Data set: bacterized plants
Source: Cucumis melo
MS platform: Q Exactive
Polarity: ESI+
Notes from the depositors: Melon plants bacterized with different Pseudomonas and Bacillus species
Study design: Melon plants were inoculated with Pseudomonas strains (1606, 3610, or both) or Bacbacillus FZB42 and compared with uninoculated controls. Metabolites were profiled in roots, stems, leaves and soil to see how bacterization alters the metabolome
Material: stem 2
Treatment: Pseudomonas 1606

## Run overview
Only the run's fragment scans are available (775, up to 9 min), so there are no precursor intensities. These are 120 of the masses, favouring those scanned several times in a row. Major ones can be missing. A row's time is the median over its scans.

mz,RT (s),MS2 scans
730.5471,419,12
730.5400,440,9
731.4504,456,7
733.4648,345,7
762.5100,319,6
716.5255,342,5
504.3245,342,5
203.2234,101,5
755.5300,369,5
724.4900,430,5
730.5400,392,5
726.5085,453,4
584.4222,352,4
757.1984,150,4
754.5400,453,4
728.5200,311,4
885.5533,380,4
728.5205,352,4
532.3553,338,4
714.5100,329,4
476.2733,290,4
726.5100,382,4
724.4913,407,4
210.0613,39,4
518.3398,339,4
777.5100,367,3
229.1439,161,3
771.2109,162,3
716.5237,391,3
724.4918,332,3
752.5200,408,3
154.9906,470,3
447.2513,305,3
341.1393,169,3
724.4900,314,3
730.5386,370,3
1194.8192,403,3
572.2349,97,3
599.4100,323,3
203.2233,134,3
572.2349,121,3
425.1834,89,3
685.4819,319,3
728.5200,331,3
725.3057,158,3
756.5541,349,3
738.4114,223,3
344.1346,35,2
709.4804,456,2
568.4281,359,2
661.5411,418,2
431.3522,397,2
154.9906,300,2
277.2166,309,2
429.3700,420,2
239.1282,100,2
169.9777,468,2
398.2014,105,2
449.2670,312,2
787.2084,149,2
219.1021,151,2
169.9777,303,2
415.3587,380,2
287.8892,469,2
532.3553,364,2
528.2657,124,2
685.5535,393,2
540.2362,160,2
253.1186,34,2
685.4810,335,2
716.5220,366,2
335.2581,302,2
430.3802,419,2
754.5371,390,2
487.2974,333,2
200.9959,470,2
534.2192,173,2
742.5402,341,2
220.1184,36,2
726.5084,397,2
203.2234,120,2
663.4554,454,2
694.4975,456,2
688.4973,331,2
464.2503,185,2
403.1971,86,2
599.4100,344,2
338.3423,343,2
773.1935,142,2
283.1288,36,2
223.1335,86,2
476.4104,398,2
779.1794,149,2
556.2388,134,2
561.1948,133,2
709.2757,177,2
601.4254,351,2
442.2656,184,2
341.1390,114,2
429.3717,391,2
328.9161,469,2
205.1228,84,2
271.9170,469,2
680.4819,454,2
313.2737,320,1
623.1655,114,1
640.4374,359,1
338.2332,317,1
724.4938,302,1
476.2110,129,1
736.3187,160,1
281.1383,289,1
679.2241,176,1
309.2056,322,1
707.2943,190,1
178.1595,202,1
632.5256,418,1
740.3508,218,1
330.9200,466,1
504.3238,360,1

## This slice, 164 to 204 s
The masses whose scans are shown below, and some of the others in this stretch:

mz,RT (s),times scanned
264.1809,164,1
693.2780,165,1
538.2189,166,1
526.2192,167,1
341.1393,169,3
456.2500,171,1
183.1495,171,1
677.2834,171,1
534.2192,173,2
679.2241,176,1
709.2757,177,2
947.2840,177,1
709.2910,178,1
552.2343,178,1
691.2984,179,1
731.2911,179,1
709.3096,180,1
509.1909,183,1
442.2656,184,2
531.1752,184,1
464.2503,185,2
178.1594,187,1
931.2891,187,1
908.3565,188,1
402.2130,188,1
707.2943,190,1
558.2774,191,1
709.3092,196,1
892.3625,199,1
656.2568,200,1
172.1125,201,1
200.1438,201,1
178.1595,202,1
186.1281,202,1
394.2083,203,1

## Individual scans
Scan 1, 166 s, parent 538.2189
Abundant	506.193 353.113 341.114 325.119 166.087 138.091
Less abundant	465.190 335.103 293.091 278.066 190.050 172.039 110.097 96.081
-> Likely formula C28H31N3O8 ([M+H]+, ion C28H32N3O8+).
Fragment ions:
  m/z 96.081 C6H10N+
  m/z 110.097 C7H12N+
  m/z 138.091 C8H12NO+
  m/z 166.087 C9H12NO2+
  m/z 172.039 C10H6NO2+
  m/z 190.050 C10H8NO3+
  m/z 278.066 C13H12NO6+
  m/z 293.091 C17H13N2O3+
  m/z 325.119 C18H17N2O4+
  m/z 335.103 C19H15N2O4+
  m/z 341.114 C18H17N2O5+
  m/z 353.113 C19H17N2O5+
  m/z 465.190 C27H29O7+ (CH3N3O lost)
  m/z 506.193 C27H28N3O7+ (CH4O lost)

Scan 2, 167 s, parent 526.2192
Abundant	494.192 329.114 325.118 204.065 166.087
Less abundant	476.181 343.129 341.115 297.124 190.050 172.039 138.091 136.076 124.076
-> Likely formula C27H31N3O8 ([M+H]+, ion C27H32N3O8+). Likely class: Tetrapyrroles and derivatives.
Fragment ions:
  m/z 124.076 C7H10NO+
  m/z 136.076 C8H10NO+
  m/z 138.091 C8H12NO+
  m/z 166.087 C9H12NO2+
  m/z 172.039 C10H6NO2+
  m/z 190.050 C10H8NO3+
  m/z 204.065 C11H10NO3+
  m/z 297.124 C17H17N2O3+
  m/z 325.118 C18H17N2O4+
  m/z 329.114 C17H17N2O5+
  m/z 341.115 C18H17N2O5+
  m/z 343.129 C18H19N2O5+
  m/z 476.181 C26H26N3O6+
  m/z 494.192 C26H28N3O7+ (CH4O lost)

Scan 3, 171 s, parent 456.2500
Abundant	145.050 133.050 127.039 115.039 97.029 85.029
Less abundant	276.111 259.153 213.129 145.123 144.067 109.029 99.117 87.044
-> Tentative formulas, best first: C25H34N3O5+, score 0.80. Top candidate: [M+H]+ of C25H33N3O5. If C25H34N3O5+: assigned product ions: 259.153 C13H23O5+, 145.123 C8H17O2+, 145.050 C6H9O4+, 144.067 C6H10NO3+, 133.050 C5H9O4+, 127.039 C6H7O3+, 115.039 C5H7O3+, 109.029 C6H5O2+, 99.117 C7H15+, 97.029 C5H5O2+, 87.044 C4H7O2+, 85.029 C4H5O2+.

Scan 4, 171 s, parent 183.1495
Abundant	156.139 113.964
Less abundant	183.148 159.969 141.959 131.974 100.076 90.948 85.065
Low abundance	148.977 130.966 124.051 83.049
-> Likely formula C10H18N2O ([M+H]+, ion C10H19N2O+). A better scan would help confirm this.
Fragment ions:
  m/z 85.065 C5H9O+ (C5H10N2 lost)
  m/z 100.076 C5H10NO+ (C5H9N lost)
  m/z 156.139 C9H18NO+ (HCN lost)
  m/z 183.148 C10H19N2O+ (precursor)

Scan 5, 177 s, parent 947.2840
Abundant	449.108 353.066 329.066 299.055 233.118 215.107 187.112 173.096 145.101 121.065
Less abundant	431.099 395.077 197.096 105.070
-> Small ions: 145.101 C11H13+, 121.065 C8H9O+, 105.070 C8H9+.

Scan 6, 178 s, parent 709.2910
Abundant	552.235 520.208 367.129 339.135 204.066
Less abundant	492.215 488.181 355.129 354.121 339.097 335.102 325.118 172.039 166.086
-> Not annotated.

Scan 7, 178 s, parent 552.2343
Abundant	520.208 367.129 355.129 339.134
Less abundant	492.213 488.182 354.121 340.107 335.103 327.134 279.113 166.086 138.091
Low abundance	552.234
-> Likely formula C29H33N3O8 ([M+H]+, ion C29H34N3O8+). Likely class: Tetrapyrroles and derivatives.
Fragment ions:
  m/z 138.091 C8H12NO+
  m/z 166.086 C9H12NO2+
  m/z 279.113 C17H15N2O2+
  m/z 327.134 C18H19N2O4+
  m/z 335.103 C19H15N2O4+
  m/z 339.134 C19H19N2O4+
  m/z 354.121 C19H18N2O5+•
  m/z 355.129 C19H19N2O5+
  m/z 367.129 C20H19N2O5+
  m/z 488.182 C27H26N3O6+
  m/z 492.213 C27H30N3O6+ (C2H4O2 lost)
  m/z 520.208 C28H30N3O7+ (CH4O lost)
  m/z 552.234 C29H34N3O8+ (precursor)

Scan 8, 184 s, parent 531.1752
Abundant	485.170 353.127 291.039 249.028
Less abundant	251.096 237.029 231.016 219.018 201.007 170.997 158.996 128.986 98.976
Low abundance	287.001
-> Ion formula probably C27H28N2NaO8+. Another ion of the same compound would help confirm this.
Fragment ions:
  m/z 291.039 C14H8N2NaO4+
  m/z 353.127 C21H18N2NaO2+
  m/z 485.170 C26H26N2NaO6+ (CH2O2 lost)

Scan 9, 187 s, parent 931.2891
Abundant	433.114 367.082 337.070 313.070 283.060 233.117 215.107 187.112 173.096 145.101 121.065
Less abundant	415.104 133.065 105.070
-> Small ions: 145.101 C11H13+, 121.065 C8H9O+, 105.070 C8H9+.

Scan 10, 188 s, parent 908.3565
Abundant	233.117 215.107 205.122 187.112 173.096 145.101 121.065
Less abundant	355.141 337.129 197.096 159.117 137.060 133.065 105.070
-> Small ions: 159.117 C12H15+, 145.101 C11H13+, 121.065 C8H9O+, 105.070 C8H9+.

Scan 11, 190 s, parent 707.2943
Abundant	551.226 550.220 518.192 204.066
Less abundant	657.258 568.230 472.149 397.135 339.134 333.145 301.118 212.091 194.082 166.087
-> Likely formula C36H42N4O11 ([M+H]+, ion C36H43N4O11+).
Fragment ions:
  m/z 166.087 C9H12NO2+
  m/z 194.082 C10H12NO3+
  m/z 204.066 C11H10NO3+
  m/z 212.091 C8H12N4O3+•
  m/z 301.118 C16H17N2O4+
  m/z 333.145 C17H21N2O5+
  m/z 339.134 C19H19N2O4+
  m/z 397.135 C16H21N4O8+
  m/z 472.149 C26H22N3O6+
  m/z 518.192 C28H28N3O7+
  m/z 550.220 C29H32N3O8+
  m/z 568.230 C29H34N3O9+
  m/z 657.258 C35H37N4O9+

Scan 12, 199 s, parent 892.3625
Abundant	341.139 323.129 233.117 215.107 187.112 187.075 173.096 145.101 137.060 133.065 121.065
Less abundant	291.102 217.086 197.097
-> Ion formula probably C43H58NO19+. A better scan would help confirm this.
Fragment ions:
  m/z 121.065 C8H9O+
  m/z 133.065 C9H9O+
  m/z 137.060 C8H9O2+
  m/z 145.101 C11H13+
  m/z 173.096 C12H13O+
  m/z 187.075 C12H11O2+
  m/z 187.112 C13H15O+
  m/z 197.097 C14H13O+
  m/z 215.107 C14H15O2+
  m/z 217.086 C13H13O3+
  m/z 233.117 C14H17O3+
  m/z 291.102 C19H15O3+
  m/z 323.129 C20H19O4+
  m/z 341.139 C20H21O5+

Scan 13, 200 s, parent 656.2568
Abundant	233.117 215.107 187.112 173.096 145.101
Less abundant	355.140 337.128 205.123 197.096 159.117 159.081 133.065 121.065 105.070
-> Tentative formulas, best first: C30H42NO15+, score 0.82. Top candidate: [M+NH4]+ of C30H38O15. If C30H42NO15+: fragments: 355.140 C17H23O8+, 337.128 C17H21O7+, 233.117 C14H17O3+, 215.107 C14H15O2+, 205.123 C13H17O2+, 197.096 C14H13O+, 187.112 C13H15O+, 173.096 C12H13O+, 159.117 C12H15+, 159.081 C11H11O+, 145.101 C11H13+, 133.065 C9H9O+, 121.065 C8H9O+, 105.070 C8H9+.

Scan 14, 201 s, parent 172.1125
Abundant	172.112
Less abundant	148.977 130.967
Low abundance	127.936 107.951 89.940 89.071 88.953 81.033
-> Reads as inorganic or metal-containing ion.

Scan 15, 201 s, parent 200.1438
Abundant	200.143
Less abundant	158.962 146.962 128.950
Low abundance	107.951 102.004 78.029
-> Reads as inorganic or metal-containing ion.

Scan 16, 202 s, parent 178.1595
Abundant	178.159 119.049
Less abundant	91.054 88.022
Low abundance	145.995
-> Ion formula probably C12H20N+.

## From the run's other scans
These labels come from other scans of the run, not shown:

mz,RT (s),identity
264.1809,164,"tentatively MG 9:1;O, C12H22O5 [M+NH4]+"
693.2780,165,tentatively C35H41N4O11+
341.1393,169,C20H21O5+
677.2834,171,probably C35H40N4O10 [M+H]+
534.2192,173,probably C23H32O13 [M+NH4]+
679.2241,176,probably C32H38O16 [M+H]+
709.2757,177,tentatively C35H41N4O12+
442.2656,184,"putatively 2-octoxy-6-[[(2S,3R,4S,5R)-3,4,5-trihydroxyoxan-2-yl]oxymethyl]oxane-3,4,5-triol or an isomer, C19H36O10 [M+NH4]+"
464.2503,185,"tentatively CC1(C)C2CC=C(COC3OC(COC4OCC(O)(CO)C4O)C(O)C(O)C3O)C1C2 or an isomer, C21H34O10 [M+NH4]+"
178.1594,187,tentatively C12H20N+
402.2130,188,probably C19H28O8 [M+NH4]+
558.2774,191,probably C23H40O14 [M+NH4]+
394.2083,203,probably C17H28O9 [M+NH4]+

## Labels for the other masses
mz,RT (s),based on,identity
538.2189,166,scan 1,probably C28H31N3O8 [M+H]+
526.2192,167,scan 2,probably C27H31N3O8 [M+H]+
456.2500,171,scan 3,no label
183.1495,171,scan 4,probably C10H18N2O [M+H]+
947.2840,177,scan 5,no label
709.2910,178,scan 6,no label
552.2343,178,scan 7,probably C29H33N3O8 [M+H]+
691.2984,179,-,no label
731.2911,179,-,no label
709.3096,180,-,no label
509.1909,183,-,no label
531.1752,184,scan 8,tentatively C27H28N2NaO8+
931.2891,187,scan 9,no label
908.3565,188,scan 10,no label
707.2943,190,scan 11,probably C36H42N4O11 [M+H]+
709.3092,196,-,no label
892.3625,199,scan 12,tentatively C43H58NO19+
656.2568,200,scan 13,no label
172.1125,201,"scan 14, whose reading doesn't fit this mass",no label
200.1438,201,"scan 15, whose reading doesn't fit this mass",no label
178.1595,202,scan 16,tentatively C12H20N+
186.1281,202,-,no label